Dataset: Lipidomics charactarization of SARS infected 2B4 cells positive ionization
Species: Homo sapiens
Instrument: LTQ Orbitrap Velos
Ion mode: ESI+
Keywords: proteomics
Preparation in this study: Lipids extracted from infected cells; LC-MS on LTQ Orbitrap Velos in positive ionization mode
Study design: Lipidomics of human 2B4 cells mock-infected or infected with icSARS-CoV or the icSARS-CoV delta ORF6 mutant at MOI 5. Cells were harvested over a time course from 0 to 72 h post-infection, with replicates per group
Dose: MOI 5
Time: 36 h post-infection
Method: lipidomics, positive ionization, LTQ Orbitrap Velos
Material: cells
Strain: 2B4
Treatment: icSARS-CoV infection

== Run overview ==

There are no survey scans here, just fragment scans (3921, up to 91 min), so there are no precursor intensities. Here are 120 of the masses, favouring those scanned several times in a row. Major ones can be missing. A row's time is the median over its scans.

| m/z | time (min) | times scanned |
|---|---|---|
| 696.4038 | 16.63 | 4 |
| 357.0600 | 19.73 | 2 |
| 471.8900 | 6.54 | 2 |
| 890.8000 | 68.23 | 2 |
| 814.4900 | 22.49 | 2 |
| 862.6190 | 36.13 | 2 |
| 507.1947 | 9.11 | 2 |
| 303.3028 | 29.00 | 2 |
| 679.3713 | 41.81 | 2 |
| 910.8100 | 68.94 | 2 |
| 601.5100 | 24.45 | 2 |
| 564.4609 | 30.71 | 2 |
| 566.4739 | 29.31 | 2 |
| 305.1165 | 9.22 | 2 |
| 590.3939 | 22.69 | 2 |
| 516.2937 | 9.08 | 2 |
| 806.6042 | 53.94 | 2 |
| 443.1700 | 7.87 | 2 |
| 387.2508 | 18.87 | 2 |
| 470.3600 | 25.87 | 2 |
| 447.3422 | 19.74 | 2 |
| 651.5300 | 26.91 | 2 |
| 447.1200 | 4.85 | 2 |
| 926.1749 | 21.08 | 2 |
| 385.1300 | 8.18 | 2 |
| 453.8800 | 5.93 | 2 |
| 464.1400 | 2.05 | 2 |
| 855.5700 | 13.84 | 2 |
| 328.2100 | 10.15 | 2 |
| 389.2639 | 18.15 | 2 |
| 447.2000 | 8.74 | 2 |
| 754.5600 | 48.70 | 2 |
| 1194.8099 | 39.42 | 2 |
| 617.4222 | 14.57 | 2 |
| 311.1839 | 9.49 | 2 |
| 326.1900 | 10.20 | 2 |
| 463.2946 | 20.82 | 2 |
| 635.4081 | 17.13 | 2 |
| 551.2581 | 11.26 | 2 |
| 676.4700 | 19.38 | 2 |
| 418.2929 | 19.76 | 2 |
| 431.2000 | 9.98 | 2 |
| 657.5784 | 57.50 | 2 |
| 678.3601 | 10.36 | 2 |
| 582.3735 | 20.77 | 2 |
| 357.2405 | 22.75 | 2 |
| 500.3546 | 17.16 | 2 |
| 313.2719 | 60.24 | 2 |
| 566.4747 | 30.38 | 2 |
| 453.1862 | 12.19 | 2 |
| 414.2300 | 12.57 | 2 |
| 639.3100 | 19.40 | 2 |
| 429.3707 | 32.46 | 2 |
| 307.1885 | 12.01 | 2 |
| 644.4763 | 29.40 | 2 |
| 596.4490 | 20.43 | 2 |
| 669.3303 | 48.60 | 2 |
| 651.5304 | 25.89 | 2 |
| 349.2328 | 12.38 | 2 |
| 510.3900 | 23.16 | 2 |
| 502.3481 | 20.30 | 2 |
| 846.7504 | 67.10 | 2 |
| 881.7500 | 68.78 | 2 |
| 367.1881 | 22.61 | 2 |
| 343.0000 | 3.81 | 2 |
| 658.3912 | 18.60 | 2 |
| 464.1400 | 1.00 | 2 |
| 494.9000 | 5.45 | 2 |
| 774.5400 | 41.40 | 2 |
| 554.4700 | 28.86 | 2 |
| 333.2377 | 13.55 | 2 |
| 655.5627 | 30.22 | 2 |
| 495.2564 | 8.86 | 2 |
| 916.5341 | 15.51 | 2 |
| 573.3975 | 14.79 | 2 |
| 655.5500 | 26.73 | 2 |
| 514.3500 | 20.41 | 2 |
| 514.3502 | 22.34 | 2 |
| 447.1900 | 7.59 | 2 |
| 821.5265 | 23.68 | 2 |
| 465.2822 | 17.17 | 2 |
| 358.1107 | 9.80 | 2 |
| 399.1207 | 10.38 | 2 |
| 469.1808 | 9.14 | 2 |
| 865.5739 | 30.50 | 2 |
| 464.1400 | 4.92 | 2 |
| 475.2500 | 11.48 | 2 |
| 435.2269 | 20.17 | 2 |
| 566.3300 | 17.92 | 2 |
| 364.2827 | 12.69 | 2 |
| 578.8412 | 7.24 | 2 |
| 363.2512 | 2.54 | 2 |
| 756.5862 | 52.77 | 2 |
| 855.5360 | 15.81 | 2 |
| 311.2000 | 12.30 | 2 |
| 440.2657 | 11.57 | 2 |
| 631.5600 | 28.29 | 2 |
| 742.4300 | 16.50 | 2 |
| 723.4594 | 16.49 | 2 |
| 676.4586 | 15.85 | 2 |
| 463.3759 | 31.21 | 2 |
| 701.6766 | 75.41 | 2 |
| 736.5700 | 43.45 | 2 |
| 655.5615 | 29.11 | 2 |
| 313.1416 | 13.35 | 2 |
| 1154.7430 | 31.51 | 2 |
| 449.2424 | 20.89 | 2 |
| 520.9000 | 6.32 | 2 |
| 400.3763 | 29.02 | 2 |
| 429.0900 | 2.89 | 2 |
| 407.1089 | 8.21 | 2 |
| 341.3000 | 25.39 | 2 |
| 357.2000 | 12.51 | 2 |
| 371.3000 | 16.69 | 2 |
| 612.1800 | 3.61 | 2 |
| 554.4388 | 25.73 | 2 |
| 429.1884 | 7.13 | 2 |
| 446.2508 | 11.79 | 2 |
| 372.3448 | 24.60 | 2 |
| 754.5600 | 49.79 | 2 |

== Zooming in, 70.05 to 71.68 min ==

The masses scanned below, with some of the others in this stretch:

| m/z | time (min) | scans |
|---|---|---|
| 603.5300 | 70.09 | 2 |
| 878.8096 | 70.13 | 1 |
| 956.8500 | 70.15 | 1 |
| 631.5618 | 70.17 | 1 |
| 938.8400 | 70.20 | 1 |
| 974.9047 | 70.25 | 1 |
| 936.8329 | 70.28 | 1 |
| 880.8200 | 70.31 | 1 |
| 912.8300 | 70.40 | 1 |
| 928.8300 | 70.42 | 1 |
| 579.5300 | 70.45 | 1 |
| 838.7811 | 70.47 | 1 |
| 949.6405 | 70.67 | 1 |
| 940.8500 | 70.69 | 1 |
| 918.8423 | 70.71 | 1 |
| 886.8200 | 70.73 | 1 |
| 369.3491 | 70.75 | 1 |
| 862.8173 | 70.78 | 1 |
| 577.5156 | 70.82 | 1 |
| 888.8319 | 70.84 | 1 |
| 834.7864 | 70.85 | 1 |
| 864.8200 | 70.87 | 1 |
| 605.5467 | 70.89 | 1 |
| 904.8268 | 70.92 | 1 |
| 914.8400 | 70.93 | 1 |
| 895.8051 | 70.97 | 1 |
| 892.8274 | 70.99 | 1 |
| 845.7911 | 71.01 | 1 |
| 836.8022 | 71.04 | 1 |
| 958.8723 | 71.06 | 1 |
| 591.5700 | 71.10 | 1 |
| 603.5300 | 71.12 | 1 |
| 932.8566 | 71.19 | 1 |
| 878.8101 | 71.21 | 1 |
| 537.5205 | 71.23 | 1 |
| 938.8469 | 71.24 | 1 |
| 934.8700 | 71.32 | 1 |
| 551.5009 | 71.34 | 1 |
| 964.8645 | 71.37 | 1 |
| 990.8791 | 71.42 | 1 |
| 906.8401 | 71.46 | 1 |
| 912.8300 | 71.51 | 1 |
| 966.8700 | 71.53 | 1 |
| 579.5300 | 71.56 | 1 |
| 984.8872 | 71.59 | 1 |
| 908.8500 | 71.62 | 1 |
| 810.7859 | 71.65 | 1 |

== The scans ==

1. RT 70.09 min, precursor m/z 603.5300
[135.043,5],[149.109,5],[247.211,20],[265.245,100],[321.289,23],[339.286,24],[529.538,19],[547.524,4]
Ion formula C39H71O4+; adduct and structure open. This scan alone may not settle the call. Some main peaks are unassigned, so the spectrum may be mixed.

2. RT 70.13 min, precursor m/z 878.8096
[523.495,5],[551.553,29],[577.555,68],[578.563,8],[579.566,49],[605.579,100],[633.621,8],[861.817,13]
Tentative composition C55H108NO6+. This scan alone may not settle the call.

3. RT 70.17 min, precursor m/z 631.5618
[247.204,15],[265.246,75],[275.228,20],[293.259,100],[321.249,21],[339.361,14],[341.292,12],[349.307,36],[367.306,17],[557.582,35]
Tentative composition C41H75O4+. This scan alone may not settle the call. Some main peaks are unassigned, so the spectrum may be mixed.

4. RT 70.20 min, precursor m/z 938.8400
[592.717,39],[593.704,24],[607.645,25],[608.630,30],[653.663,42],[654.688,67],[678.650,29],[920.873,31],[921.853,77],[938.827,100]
Tentative composition C61H110NO5+. What was isolated is the M+2 isotope of that ion.

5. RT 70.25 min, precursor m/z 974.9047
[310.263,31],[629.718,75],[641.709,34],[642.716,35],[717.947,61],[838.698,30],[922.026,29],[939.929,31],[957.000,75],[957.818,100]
Tentative composition C62H120NO6+.

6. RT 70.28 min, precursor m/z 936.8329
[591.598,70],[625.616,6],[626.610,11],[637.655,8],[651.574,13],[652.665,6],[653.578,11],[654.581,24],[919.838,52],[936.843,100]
Tentative composition C61H110NO5+. This scan alone may not settle the call.

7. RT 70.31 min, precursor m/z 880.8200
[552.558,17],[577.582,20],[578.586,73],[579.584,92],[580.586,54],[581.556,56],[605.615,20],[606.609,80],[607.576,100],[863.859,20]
Tentative composition C55H108NO6+. What was isolated is the M+2 isotope of that ion.

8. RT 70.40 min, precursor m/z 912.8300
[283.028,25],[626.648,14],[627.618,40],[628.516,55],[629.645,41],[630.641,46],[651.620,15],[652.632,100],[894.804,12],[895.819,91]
Tentative composition C59H110NO5+. This scan alone may not settle the call.

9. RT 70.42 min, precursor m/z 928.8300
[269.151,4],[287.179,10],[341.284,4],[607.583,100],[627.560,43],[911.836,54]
Tentative composition C59H110NO6+. This scan alone may not settle the call.

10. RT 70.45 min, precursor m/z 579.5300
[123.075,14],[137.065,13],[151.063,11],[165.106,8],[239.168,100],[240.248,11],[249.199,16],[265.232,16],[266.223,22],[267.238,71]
Ion formula C37H71O4+; adduct and structure open. This scan alone may not settle the call.

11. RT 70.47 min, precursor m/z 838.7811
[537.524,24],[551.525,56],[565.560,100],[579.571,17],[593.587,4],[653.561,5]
Tentative composition C52H104NO6+.

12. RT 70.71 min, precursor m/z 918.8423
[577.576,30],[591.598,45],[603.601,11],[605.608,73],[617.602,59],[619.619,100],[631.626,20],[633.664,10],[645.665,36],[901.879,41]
Tentative composition C58H112NO6+.

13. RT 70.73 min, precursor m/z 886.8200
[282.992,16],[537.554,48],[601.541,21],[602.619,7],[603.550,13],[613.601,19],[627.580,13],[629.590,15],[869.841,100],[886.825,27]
Tentative composition C57H108NO5+. This scan alone may not settle the call. Some main peaks are unassigned, so the spectrum may be mixed.

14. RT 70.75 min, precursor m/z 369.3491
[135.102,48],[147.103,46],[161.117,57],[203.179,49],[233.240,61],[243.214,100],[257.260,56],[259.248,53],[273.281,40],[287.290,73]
Ion formula C27H45+; adduct and structure open. This scan alone may not settle the call. Some main peaks are unassigned, so the spectrum may be mixed.

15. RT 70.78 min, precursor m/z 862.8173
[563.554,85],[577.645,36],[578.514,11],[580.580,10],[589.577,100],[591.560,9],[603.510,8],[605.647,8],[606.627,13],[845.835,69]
Tentative composition C55H108NO5+. This scan alone may not settle the call.

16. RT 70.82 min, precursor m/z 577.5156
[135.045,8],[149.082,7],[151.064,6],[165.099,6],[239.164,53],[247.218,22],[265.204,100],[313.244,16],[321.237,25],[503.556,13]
Ion formula C37H69O4+; adduct and structure open. This scan alone may not settle the call.

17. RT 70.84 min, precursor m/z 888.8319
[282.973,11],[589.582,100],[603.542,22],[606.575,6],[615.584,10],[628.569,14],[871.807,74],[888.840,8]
Tentative composition C57H110NO5+.

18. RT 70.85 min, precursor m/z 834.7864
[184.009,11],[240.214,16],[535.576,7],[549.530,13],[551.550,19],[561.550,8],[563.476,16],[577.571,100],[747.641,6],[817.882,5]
Tentative composition C53H104NO5+.

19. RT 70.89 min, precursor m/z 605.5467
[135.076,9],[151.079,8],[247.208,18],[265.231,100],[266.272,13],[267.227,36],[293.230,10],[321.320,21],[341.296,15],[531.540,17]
Ion formula C39H73O4+; adduct and structure open. This scan alone may not settle the call.

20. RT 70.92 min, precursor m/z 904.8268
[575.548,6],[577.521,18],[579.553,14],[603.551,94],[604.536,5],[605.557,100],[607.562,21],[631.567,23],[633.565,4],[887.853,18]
Tentative composition C57H110NO6+.

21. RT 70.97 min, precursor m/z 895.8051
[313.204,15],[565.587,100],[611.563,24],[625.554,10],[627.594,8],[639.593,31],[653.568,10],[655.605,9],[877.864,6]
C59H107O5+; most likely C59H106O5 as [M+H]+. No structure assigned. Confidence 0.88. Likely class: Glycerolipids. This scan alone may not settle the call.
Assigned peaks: 565.587: C38H77O2+; 625.554: C42H73O3+

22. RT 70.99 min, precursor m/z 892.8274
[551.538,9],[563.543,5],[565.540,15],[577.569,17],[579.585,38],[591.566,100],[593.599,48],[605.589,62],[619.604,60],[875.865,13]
Tentative composition C56H110NO6+. This scan alone may not settle the call.

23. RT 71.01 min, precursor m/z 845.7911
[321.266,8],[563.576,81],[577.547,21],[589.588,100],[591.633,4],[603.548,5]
Tentative composition C55H105O5+. This scan alone may not settle the call.

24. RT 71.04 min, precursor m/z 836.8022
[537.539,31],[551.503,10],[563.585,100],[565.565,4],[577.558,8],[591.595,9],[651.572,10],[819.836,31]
Tentative composition C53H106NO5+.

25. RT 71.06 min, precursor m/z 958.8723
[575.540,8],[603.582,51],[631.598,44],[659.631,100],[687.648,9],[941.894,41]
Tentative composition C61H116NO6+.
Assigned peaks: 631.598: C42H79O3+; 659.631: C44H83O3+; 687.648: C42H87O6+

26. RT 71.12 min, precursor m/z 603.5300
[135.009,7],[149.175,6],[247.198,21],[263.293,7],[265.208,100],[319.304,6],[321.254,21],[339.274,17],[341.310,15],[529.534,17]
Ion formula C39H71O4+; adduct and structure open. This scan alone may not settle the call. Some main peaks are unassigned, so the spectrum may be mixed.

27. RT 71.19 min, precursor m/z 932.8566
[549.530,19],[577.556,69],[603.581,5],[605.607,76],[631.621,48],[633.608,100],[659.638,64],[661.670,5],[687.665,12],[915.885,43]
Ion formula C59H114NO6+; adduct and structure open. This scan alone may not settle the call.

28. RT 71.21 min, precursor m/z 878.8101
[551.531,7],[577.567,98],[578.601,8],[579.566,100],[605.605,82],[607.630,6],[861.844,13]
Ion formula C55H108NO6+; adduct and structure open. This scan alone may not settle the call.

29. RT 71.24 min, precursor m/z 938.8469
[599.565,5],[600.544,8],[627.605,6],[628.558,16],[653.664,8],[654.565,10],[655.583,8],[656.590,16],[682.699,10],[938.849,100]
Tentative composition C61H112NO5+. This ion alone may not settle the call.

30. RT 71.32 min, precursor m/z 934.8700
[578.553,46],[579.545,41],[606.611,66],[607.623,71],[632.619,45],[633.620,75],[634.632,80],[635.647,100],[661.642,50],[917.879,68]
Ion formula C59H116NO6+; adduct and structure open. This scan alone may not settle the call.

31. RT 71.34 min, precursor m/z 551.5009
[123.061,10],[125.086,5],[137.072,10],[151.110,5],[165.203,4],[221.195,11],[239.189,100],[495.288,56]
Ion formula C35H67O4+; adduct and structure open. This scan alone may not settle the call.

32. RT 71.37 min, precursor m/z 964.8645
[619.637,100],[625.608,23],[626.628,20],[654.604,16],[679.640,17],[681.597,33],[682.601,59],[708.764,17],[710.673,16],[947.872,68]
Tentative composition C63H114NO5+. This ion alone may not settle the call.

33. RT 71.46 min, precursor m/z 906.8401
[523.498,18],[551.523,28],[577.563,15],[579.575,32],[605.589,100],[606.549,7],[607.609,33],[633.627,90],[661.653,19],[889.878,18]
Tentative composition C57H112NO6+. This scan alone may not settle the call.

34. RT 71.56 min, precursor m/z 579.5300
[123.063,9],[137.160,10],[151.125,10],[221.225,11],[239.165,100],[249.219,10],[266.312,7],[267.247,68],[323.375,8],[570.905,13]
Ion formula C37H71O4+; adduct and structure open. This scan alone may not settle the call.

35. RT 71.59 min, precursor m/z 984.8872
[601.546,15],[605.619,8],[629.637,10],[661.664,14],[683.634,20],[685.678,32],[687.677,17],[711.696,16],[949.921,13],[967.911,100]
Ion formula C63H118NO6+; adduct and structure open. This scan alone may not settle the call.

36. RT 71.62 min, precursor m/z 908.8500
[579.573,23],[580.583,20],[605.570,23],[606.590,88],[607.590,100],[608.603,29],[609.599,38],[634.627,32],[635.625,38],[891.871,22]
Ion formula C57H112NO6+; adduct and structure open. What was isolated is the M+2 isotope of that ion.

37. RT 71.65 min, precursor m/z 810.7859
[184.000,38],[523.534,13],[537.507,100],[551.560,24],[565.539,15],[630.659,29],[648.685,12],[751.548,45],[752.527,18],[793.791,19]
Tentative composition C51H104NO5+. This scan alone may not settle the call.

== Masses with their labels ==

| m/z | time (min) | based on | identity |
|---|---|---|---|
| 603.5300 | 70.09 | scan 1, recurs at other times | probably C39H71O4+ (the spectrum may be mixed) (perhaps background, or a peak's tail) |
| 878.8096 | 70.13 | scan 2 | tentatively C55H108NO6+ |
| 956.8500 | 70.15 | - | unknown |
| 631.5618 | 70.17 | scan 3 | tentatively C41H75O4+ (the spectrum may be mixed) |
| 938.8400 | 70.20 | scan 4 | perhaps an isotope peak of C61H110NO5+ |
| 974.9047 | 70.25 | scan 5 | tentatively C62H120NO6+ |
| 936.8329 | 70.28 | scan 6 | tentatively C61H110NO5+ |
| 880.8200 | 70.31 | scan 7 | perhaps an isotope peak of C55H108NO6+ |
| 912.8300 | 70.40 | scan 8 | tentatively C59H110NO5+ |
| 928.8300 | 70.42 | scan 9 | tentatively C59H110NO6+ |
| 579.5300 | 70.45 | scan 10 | probably C37H71O4+ |
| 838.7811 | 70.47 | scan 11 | tentatively C52H104NO6+ |
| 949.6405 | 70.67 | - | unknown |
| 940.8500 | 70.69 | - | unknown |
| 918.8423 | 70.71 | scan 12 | tentatively C58H112NO6+ |
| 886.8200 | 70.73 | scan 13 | tentatively C57H108NO5+ (the spectrum may be mixed) |
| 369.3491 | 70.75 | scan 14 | probably C27H45+ (the spectrum may be mixed) |
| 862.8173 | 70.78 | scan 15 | tentatively C55H108NO5+ |
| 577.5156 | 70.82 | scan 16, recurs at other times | probably C37H69O4+ (perhaps background, or a peak's tail) |
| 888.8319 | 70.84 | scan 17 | tentatively C57H110NO5+ |
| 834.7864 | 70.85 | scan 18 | tentatively C53H104NO5+ |
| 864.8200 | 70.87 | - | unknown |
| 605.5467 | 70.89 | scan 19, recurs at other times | probably C39H73O4+ (perhaps background, or a peak's tail) |
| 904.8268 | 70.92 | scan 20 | tentatively C57H110NO6+ |
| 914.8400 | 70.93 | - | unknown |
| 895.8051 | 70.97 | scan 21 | probably C59H106O5 [M+H]+ |
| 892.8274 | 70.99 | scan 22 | tentatively C56H110NO6+ |
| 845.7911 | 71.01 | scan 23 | tentatively C55H105O5+ |
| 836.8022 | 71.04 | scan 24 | tentatively C53H106NO5+ |
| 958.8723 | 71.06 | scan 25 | tentatively C61H116NO6+ |
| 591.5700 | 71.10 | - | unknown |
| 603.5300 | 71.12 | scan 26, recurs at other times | probably C39H71O4+ (the spectrum may be mixed) (perhaps background, or a peak's tail) |
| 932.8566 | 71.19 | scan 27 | probably C59H114NO6+ |
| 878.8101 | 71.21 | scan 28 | probably C55H108NO6+ |
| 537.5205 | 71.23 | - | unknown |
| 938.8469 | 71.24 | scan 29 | tentatively C61H112NO5+ |
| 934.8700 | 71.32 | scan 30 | probably C59H116NO6+ |
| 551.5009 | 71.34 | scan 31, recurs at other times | probably C35H67O4+ (perhaps background, or a peak's tail) |
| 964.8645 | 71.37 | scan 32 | tentatively C63H114NO5+ |
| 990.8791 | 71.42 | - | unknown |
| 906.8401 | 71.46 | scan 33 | tentatively C57H112NO6+ |
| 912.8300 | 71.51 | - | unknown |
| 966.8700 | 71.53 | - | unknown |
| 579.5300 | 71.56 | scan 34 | probably C37H71O4+ |
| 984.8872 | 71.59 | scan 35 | probably C63H118NO6+ |
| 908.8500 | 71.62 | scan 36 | perhaps an isotope peak of C57H112NO6+ |
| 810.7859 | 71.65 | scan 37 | tentatively C51H104NO5+ |